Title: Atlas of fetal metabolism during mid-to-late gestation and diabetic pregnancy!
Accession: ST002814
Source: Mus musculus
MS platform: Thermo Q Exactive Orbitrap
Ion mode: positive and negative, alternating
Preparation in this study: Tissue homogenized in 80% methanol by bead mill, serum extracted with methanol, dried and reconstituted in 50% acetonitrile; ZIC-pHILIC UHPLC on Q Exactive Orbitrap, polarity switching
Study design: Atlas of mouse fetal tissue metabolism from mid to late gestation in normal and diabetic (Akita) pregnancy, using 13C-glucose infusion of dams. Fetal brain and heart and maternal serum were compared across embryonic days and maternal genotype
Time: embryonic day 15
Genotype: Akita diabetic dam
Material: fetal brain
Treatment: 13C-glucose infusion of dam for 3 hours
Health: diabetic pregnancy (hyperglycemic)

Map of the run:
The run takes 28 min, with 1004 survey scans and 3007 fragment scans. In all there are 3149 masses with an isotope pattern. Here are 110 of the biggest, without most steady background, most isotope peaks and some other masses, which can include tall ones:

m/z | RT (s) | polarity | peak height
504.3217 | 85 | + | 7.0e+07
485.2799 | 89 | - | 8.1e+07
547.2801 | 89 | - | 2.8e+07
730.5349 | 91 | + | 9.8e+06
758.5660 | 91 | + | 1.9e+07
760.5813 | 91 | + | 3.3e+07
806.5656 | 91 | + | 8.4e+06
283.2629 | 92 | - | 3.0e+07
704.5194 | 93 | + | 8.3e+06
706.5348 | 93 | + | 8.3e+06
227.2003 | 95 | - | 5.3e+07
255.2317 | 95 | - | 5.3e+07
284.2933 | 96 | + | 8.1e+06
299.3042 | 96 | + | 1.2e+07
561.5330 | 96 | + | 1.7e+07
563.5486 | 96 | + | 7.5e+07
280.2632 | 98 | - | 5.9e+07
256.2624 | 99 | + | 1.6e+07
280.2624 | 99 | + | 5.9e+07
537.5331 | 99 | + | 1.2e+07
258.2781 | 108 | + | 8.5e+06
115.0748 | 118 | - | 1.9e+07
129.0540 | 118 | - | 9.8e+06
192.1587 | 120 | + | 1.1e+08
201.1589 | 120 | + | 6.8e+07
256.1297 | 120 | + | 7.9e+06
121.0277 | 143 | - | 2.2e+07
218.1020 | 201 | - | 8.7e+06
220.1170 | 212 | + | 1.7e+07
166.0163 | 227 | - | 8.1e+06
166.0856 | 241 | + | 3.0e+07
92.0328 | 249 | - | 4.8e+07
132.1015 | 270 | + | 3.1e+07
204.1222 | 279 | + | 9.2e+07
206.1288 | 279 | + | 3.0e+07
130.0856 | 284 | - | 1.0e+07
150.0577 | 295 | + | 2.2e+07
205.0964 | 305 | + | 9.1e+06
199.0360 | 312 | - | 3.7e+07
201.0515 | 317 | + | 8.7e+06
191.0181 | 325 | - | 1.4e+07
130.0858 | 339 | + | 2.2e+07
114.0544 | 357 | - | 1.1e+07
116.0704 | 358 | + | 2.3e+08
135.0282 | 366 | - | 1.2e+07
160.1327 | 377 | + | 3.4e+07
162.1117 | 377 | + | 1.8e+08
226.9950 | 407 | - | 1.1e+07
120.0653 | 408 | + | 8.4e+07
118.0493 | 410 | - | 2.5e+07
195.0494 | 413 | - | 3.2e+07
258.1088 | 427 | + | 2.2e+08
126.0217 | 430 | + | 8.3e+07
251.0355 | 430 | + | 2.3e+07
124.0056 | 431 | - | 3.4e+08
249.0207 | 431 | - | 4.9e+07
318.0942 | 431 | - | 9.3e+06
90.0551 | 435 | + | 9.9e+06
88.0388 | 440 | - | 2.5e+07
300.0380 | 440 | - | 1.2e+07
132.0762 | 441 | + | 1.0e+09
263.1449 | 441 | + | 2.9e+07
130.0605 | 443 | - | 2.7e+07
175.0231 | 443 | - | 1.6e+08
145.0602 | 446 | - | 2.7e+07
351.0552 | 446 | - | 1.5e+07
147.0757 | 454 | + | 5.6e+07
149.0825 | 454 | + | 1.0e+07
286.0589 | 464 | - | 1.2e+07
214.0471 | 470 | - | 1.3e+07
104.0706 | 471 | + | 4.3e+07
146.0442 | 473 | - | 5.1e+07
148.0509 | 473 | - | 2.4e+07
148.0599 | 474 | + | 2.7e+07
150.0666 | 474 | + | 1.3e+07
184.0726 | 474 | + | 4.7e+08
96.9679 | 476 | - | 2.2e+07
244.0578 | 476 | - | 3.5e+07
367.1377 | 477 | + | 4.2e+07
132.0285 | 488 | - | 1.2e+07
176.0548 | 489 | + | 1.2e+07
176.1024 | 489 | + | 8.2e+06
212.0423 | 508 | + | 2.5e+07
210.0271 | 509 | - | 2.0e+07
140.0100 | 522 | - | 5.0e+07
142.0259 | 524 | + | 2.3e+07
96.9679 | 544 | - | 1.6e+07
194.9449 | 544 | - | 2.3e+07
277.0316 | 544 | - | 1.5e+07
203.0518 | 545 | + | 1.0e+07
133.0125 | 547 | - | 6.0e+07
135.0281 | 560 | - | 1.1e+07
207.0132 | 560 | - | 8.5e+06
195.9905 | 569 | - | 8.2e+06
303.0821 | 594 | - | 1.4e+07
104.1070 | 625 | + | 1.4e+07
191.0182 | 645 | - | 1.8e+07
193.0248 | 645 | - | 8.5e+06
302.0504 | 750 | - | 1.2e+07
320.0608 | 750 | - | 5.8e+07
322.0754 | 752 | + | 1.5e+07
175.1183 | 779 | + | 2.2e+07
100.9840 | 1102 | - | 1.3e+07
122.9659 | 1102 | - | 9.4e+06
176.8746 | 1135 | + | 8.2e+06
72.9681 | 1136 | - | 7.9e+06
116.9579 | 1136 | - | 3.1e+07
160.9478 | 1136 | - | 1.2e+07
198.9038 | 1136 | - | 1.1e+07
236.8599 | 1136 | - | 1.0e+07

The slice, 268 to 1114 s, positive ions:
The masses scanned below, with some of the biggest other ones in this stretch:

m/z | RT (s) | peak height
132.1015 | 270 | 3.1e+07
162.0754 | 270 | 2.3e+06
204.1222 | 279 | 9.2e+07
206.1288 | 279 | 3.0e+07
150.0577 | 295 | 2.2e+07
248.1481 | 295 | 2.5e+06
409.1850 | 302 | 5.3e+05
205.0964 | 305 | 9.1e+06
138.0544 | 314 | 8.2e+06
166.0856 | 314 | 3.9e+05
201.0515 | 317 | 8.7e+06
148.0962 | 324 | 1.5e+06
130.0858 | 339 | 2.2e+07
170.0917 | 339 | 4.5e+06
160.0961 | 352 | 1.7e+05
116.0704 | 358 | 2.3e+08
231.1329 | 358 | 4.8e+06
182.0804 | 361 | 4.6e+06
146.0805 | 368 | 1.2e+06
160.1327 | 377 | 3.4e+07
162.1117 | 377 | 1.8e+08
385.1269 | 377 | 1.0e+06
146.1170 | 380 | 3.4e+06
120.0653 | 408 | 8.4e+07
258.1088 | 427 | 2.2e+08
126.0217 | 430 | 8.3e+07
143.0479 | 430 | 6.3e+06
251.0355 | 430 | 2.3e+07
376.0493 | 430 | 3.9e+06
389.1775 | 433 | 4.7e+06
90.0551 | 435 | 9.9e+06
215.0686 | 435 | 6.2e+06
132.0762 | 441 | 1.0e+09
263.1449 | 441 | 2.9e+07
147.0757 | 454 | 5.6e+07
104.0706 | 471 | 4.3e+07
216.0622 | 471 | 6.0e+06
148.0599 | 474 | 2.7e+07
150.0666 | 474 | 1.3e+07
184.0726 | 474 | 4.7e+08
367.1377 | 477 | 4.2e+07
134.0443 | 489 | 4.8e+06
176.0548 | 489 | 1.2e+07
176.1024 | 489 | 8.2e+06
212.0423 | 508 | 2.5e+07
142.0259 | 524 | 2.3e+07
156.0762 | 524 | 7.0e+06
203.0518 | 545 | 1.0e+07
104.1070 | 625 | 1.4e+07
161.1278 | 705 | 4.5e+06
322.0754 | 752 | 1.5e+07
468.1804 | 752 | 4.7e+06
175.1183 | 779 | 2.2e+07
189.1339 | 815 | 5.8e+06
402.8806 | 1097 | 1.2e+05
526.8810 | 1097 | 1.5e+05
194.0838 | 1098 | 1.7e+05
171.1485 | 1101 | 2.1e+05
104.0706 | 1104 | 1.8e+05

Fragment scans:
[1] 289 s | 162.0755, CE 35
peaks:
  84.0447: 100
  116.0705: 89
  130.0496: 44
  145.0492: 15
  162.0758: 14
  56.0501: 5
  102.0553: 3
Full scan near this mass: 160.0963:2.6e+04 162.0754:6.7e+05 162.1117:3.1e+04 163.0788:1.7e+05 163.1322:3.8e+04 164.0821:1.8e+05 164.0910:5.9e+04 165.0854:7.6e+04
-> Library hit: Glutamic acid gamma methyl ester; C6H11NO4; [M+H]+; COC(=O)CCC(N)C(=O)O.
Peaks: 162.0758: C6H12NO4+ (precursor) | 145.0492: C6H9O4+ (loss of NH3) | 130.0496: C5H8NO3+ (loss of CH4O) | 116.0705: C5H10NO2+ (loss of CH2O2) | 102.0553: C4H8NO2+ from *CCC(N)C(=O)O | 84.0447: C4H6NO+ (loss of C2H6O3) | 56.0501: C3H6N+

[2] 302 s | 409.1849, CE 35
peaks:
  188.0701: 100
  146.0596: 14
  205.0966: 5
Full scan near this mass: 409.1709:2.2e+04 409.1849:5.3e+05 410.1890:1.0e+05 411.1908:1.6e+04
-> Ion formula C22H25N4O4+; adduct and structure open. (p = 0.99). Class: Indoles and derivatives.
Peaks: 205.0966: C11H13N2O2+ | 188.0701: C11H10NO2+ | 146.0596: C9H8NO+

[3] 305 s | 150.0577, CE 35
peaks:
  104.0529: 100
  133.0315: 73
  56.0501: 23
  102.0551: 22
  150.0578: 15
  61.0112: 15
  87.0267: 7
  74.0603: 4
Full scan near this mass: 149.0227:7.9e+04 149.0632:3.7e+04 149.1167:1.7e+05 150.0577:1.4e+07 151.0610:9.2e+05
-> Level 2: Methionine | C5H11NO2S | [M+H]+ | CSCCC(N)C(=O)O. Compound class: Organic acids and derivatives / Carboxylic acids and derivatives.
Peaks: 150.0578: C5H12NO2S+ (precursor) | 133.0315: C5H9O2S+ (loss of NH3) | 104.0529: C4H10NS+ (loss of CH2O2) | 102.0551: C4H8NO2+ (loss of CH4S) | 87.0267: C4H7S+ (loss of CH5NO2) | 74.0603: C3H8NO+ (loss of C2H4OS) | 61.0112: C2H5S+ (loss of C3H7NO2) | 56.0501: C3H6N+ (loss of C2H6O2S)

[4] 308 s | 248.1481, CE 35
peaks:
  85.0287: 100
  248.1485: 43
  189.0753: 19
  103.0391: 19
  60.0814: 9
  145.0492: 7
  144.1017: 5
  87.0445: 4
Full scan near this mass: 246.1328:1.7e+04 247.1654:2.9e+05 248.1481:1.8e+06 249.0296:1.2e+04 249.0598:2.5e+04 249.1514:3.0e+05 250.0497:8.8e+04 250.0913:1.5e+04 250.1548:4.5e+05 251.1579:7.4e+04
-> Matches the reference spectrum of CAR 4:0;O: C11H21NO5, ion [M+H]+.
Peaks: 248.1485: C11H22NO5+ (precursor) | 189.0753: C8H13O5+ (loss of C3H9N) | 144.1017: C7H14NO2+ | 103.0391: C4H7O3+ | 85.0287: C4H5O2+ | 60.0814: C3H10N+

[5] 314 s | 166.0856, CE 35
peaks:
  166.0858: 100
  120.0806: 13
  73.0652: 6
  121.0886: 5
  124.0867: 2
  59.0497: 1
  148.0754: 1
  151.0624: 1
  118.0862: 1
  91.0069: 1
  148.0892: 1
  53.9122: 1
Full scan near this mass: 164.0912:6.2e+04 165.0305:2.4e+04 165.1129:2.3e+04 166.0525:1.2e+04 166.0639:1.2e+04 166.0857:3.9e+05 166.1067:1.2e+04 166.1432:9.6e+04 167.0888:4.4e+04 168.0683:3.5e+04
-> C9H12NO2+; most likely C9H11NO2 as [M+H]+. No structure assigned. (p = 0.96).
Peaks: 166.0858: C9H12NO2+ (precursor) | 148.0754: C9H10NO+ (loss of H2O) | 121.0886: C8H11N+• | 120.0806: C8H10N+ (loss of CH2O2) | 73.0652: C4H9O+ (loss of C5H3NO) | 59.0497: C3H7O+
Candidates for C9H11NO2 [M+H]+, with the chance of each: 24% 2-(4-aminophenyl)propanoic acid, CC(C(=O)O)c1ccc(N)cc1 | 5% 2-methyl-2-pyridin-3-ylpropanoic acid, CC(C)(C(=O)O)c1cccnc1 | 4% 2-(6-methyl-3-pyridinyl)propanoic acid, Cc1ccc(C(C)C(=O)O)cn1 | 67% not listed

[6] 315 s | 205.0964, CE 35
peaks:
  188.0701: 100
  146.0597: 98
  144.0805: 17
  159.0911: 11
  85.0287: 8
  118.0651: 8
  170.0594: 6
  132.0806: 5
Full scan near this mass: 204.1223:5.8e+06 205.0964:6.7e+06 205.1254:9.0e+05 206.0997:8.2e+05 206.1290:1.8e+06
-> C11H12N2O2, seen as [M+H]+. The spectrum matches Tryptophan, NC(Cc1c[nH]c2ccccc12)C(=O)O (MSI level 2). Could also be O=C(O)CNCc1c[nH]c2ccccc12. Class: Indoles and derivatives.
Peaks: 188.0701: C11H10NO2+ (loss of NH3) | 170.0594: C11H8NO+ (loss of H2O + NH3) | 159.0911: C10H11N2+ (loss of CH2O2) | 146.0597: C9H8NO+ (loss of C2H5NO) | 144.0805: C10H10N+ (loss of CH3NO2) | 132.0806: C9H10N+ (loss of C2H3NO2) | 118.0651: C8H8N+ (loss of C3H5NO2)

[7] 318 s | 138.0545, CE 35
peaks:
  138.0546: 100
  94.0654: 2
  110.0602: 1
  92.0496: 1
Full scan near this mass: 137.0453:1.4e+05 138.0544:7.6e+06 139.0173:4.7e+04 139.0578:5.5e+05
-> Ion formula C7H8NO2+; adduct and structure open. (p = 1.00). Class: Pyridines and derivatives.
Peaks: 138.0546: C7H8NO2+ (precursor) | 110.0602: C6H8NO+ (loss of CO) | 94.0654: C6H8N+ (loss of CO2) | 92.0496: C6H6N+ (loss of CH2O2)

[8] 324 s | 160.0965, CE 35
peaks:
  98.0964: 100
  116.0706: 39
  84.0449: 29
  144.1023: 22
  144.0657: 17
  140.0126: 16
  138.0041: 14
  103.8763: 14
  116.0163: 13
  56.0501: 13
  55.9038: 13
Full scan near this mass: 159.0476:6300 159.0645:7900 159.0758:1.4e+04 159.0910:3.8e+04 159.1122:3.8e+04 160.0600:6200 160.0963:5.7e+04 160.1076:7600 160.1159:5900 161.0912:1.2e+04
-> Ion formula C7H14NO3+; adduct and structure open. (p = 0.97).
Peaks: 144.0657: C6H10NO3+ (loss of CH4) | 116.0706: C5H10NO2+ (loss of C2H4O) | 98.0964: C6H12N+ (loss of CH2O3) | 84.0449: C4H6NO+ (loss of C3H8O2) | 56.0501: C3H6N+
Candidates for C7H13NO3 [M+H]+, with the chance of each: 7% 3-hydroxy-2-(prop-2-enylamino)butanoic acid, C=CCNC(C(=O)O)C(C)O | 3% 1-(1-hydroxyethyl)pyrrolidine-2-carboxylic acid, CC(O)N1CCCC1C(=O)O | 90% not listed

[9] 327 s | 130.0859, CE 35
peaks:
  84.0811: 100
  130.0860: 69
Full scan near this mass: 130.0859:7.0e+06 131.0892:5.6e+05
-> C6H12NO2+; most likely C6H11NO2 as [M+H]+. No structure assigned. (p = 0.97). Class: Carboxylic acids and derivatives.
Peaks: 130.0860: C6H12NO2+ (precursor) | 84.0811: C5H10N+ (loss of CH2O2)

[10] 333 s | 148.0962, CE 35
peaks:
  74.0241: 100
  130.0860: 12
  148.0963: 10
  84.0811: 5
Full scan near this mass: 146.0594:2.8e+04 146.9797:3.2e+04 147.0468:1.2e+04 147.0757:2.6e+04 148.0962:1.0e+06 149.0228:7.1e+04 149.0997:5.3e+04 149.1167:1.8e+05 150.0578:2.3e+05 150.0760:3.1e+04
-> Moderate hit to Hydroxyisoleucine, CC(O)C(C)C(N)C(=O)O; C6H13NO3 as [M+H]+. The formula is firmer than the structure. Compound class: Organic acids and derivatives / Carboxylic acids and derivatives.
Peaks: 148.0963: C6H14NO3+ (precursor) | 130.0860: C6H12NO2+ (loss of H2O) | 84.0811: C5H10N+ (loss of CH2O2 + H2O) | 74.0241: C2H4NO2+ (loss of C4H10O)

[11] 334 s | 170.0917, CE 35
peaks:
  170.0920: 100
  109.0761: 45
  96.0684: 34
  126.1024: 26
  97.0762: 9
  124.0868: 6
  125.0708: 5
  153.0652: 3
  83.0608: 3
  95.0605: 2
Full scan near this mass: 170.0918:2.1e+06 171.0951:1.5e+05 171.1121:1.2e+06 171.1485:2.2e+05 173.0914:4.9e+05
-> 3-methylhistidine, C7H11N3O2, [M+H]+, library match (level 2). SMILES Cn1cncc1CC(N)C(=O)O Alternative with the same formula: 1-Methyl-L-histidine (Cn1cnc(CC(N)C(=O)O)c1).
Peaks: 170.0920: C7H12N3O2+ (precursor) | 153.0652: C7H9N2O2+ (loss of NH3) | 126.1024: C6H12N3+ (loss of CO2) | 125.0708: C6H9N2O+ (loss of CH3NO) | 124.0868: C6H10N3+ (loss of CH2O2) | 109.0761: C6H9N2+ (loss of CH3NO2) | 97.0762: C5H9N2+ (loss of C2H3NO2) | 95.0605: C5H7N2+ (loss of C2H5NO2) | 83.0608: C4H7N2+ (loss of C3H5NO2)

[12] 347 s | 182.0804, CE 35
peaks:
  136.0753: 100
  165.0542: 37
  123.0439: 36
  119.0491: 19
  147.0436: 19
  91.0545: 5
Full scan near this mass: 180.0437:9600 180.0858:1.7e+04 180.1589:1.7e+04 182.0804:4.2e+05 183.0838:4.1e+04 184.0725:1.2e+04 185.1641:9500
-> Putatively Tyrosine (C9H11NO3, [M+H]+): NC(Cc1ccc(O)cc1)C(=O)O. Compound class: Organic acids and derivatives / Carboxylic acids and derivatives.
Peaks: 165.0542: C9H9O3+ (loss of NH3) | 147.0436: C9H7O2+ (loss of H2O + NH3) | 136.0753: C8H10NO+ (loss of CH2O2) | 123.0439: C7H7O2+ (loss of C2H5NO) | 119.0491: C8H7O+ (loss of CH5NO2) | 91.0545: C7H7+ (loss of C2H5NO3)

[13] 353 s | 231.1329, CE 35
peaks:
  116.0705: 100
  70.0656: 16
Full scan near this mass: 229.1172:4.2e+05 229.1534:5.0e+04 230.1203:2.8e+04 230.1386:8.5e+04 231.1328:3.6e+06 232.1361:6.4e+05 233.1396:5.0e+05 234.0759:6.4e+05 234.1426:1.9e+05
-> Ion formula C10H19N2O4+; adduct and structure open. (p = 1.00). Class: Carboxylic acids and derivatives.
Peaks: 116.0705: C5H10NO2+ | 70.0656: C4H8N+

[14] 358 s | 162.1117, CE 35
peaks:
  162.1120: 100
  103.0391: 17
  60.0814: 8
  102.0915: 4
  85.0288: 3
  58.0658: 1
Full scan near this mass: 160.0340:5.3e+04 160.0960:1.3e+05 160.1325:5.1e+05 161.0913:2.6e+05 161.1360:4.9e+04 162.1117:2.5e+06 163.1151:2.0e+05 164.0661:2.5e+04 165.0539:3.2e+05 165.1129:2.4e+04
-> Ion formula C7H16NO3+; adduct and structure open. (p = 1.00).
Peaks: 162.1120: C7H16NO3+ (precursor) | 103.0391: C4H7O3+ (loss of C3H9N) | 102.0915: C5H12NO+ (loss of C2H4O2) | 85.0288: C4H5O2+ | 60.0814: C3H10N+

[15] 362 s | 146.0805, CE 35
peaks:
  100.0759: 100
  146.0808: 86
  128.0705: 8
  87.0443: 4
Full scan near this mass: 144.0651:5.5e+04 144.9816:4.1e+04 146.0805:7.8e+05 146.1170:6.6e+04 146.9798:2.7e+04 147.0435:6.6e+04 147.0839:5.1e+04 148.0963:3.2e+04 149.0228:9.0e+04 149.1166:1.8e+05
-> C6H12NO3+; most likely C6H11NO3 as [M+H]+. No structure assigned. (p = 0.95). Class: Carboxylic acids and derivatives.
Peaks: 146.0808: C6H12NO3+ (precursor) | 128.0705: C6H10NO2+ (loss of H2O) | 100.0759: C5H10NO+ (loss of CH2O2)
Candidates for C6H11NO3 [M+H]+, with the chance of each: 30% CN1CC(O)CC1C(=O)O | 9% O=C(O)C1CCC(O)CN1 | 61% not listed

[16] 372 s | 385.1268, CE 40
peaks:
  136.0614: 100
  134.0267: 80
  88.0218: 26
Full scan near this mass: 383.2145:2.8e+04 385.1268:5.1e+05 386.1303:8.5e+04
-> S-adenosylhomocysteine, Nc1ncnc2c1ncn2C1OC(CSCCC(N)C(=O)O)C(O)C1O; C14H20N6O5S, [M+H]+. No standard was run. (p = 0.91). Class: 5'-deoxyribonucleosides.
Peaks: 136.0614: C5H6N5+ protonated adenine | 134.0267: C4H8NO2S+ from *SCCC(N)C(=O)O | 88.0218: C3H6NS+
Candidates for C14H20N6O5S [M+H]+, with the chance of each: 91% S-adenosylhomocysteine, Nc1ncnc2c1ncn2C1OC(CSCCC(N)C(=O)O)C(O)C1O | 9% not listed

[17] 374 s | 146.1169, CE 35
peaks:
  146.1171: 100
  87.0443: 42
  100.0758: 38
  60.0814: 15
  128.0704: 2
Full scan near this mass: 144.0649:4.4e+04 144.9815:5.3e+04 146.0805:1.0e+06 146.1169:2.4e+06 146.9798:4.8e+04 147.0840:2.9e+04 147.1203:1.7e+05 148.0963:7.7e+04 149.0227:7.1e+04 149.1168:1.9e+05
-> Ion formula C7H16NO2+; adduct and structure open. (p = 1.00).
Peaks: 146.1171: C7H16NO2+ (precursor) | 100.0758: C5H10NO+ (loss of C2H6O) | 87.0443: C4H7O2+ (loss of C3H9N) | 60.0814: C3H10N+ (loss of C4H6O2)

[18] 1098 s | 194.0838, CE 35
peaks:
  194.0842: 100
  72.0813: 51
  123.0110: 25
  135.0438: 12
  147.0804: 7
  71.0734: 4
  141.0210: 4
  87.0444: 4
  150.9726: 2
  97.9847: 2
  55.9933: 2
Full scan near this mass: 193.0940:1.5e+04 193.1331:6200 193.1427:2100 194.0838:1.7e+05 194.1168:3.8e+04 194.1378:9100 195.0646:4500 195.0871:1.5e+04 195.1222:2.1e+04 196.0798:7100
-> Ion formula probably C7H16NO3S+. (p = 0.77).
Peaks: 194.0842: C7H16NO3S+ (precursor) | 123.0110: C3H7O3S+ (loss of C4H9N) | 87.0444: C4H7O2+ | 72.0813: C4H10N+

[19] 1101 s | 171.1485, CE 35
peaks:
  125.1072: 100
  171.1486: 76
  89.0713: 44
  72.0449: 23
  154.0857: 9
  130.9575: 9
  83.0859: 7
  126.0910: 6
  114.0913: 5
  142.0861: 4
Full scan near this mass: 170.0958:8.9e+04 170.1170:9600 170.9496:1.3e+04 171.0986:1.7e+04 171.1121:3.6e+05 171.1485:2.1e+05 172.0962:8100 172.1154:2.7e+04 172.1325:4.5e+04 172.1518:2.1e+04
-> C9H19N2O+; most likely C9H18N2O as [M+H]+. No structure assigned. (p = 0.80) The spectrum may be mixed.
Peaks: 171.1486: C9H19N2O+ (precursor) | 126.0910: C7H12NO+ (loss of C2H7N) | 125.1072: C7H13N2+ (loss of C2H6O) | 114.0913: C6H12NO+ (loss of C3H7N) | 89.0713: C3H9N2O+ (loss of C6H10) | 83.0859: C6H11+ (loss of C3H8N2O) | 72.0449: C3H6NO+ (loss of C6H13N)

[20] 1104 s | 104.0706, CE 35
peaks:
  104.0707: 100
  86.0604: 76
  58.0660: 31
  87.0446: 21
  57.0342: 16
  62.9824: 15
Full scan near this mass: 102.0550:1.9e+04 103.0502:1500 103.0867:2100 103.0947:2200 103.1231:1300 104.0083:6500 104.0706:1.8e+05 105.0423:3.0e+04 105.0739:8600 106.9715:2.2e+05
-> [M+H]+ of C4H9NO2; a weak lead is 3-aminoisobutanoic acid, CC(CN)C(=O)O or something close to it. (p = 0.57).
Peaks: 104.0707: C4H10NO2+ (precursor) | 87.0446: C4H7O2+ (loss of NH3) | 86.0604: C4H8NO+ (loss of H2O) | 58.0660: C3H8N+ (loss of CH2O2) | 57.0342: C3H5O+ (loss of CH5NO)
Candidates for C4H9NO2 [M+H]+, with the chance of each: 28% 3-aminoisobutanoic acid, CC(CN)C(=O)O | 72% not listed

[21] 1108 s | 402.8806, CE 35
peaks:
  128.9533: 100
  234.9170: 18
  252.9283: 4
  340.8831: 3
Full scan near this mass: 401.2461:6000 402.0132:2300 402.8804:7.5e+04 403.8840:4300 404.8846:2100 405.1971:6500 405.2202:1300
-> Reads as inorganic or metal-containing ion. (p = 0.80)

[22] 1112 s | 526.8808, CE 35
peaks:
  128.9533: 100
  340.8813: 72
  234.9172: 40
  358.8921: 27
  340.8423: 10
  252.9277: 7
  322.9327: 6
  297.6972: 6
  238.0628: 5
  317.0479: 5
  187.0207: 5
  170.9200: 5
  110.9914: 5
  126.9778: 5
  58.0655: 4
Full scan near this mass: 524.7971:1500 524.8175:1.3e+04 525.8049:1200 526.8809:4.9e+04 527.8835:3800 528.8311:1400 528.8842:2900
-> Reads as inorganic or metal-containing ion. (p = 0.80)

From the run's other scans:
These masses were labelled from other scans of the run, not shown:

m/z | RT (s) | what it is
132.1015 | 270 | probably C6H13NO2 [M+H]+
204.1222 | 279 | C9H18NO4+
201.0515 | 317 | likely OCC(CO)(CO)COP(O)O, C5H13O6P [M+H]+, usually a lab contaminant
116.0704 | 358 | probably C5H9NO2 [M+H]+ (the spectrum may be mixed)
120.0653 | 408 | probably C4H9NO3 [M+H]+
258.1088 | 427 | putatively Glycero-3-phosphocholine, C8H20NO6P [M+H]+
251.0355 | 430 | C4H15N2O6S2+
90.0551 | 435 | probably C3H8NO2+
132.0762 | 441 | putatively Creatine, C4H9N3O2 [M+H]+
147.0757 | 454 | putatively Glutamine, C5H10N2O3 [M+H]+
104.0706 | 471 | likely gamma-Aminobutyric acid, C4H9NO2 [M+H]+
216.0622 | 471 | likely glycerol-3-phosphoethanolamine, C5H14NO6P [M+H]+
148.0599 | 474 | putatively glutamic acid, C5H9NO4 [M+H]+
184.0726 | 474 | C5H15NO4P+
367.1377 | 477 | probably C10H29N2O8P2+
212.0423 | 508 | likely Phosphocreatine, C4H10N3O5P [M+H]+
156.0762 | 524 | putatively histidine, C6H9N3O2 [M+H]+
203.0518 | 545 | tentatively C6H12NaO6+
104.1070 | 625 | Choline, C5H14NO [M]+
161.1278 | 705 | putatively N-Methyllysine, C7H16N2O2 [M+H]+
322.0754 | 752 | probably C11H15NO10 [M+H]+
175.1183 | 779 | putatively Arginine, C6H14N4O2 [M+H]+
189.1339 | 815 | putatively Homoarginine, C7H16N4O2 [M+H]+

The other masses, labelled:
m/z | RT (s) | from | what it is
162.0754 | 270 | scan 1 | putatively Glutamic acid gamma methyl ester, C6H11NO4 [M+H]+
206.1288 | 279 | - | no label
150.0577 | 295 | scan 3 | putatively Methionine, C5H11NO2S [M+H]+
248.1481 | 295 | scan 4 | putatively CAR 4:0;O, C11H21NO5 [M+H]+
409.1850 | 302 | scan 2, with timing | probably [2M+H]+ of the molecule that gives 205.0964 (putatively Tryptophan or an isomer)
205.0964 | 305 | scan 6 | putatively Tryptophan or an isomer, C11H12N2O2 [M+H]+
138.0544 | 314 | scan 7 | C7H8NO2+
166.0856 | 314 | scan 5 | probably C9H11NO2 [M+H]+
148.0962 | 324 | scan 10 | tentatively Hydroxyisoleucine or an isomer, C6H13NO3 [M+H]+
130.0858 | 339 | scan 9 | probably C6H11NO2 [M+H]+
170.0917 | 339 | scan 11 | putatively 3-methylhistidine or an isomer, C7H11N3O2 [M+H]+
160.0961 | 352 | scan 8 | C7H14NO3+
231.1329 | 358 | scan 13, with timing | probably [2M+H]+ of the molecule that gives 116.0704 (C5H9NO2)
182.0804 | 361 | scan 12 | putatively Tyrosine, C9H11NO3 [M+H]+
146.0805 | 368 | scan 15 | probably C6H11NO3 [M+H]+
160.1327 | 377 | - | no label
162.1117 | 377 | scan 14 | C7H16NO3+
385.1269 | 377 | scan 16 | S-adenosylhomocysteine, C14H20N6O5S [M+H]+
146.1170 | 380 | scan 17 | C7H16NO2+
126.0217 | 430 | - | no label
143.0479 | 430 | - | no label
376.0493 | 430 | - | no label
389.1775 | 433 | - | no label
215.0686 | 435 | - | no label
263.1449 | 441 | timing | probably [2M+H]+ of the molecule that gives 132.0762 (putatively Creatine)
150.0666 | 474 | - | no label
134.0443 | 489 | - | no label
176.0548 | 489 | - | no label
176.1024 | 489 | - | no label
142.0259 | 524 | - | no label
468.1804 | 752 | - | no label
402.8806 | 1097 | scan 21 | probably an inorganic or metal-containing ion
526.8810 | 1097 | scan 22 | probably an inorganic or metal-containing ion
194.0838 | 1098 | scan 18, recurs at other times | tentatively C7H16NO3S+ (perhaps background, or a peak's tail)
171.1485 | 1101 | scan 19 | probably C9H18N2O [M+H]+ (the spectrum may be mixed)
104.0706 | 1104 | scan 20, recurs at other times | tentatively 3-aminoisobutanoic acid or an isomer, C4H9NO2 [M+H]+ (perhaps background, or a peak's tail)

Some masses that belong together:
- At 305 s, 2 masses probably come from one molecule, putatively Tryptophan or an isomer (C11H12N2O2): 205.0964 [M+H]+ and 409.1850 [2M+H]+.
- At 358 s, 2 masses probably come from one molecule, C5H9NO2: 116.0704 [M+H]+ and 231.1329 [2M+H]+.
- At 441 s, 2 masses probably come from one molecule, putatively Creatine (C4H9N3O2): 132.0762 [M+H]+ and 263.1449 [2M+H]+.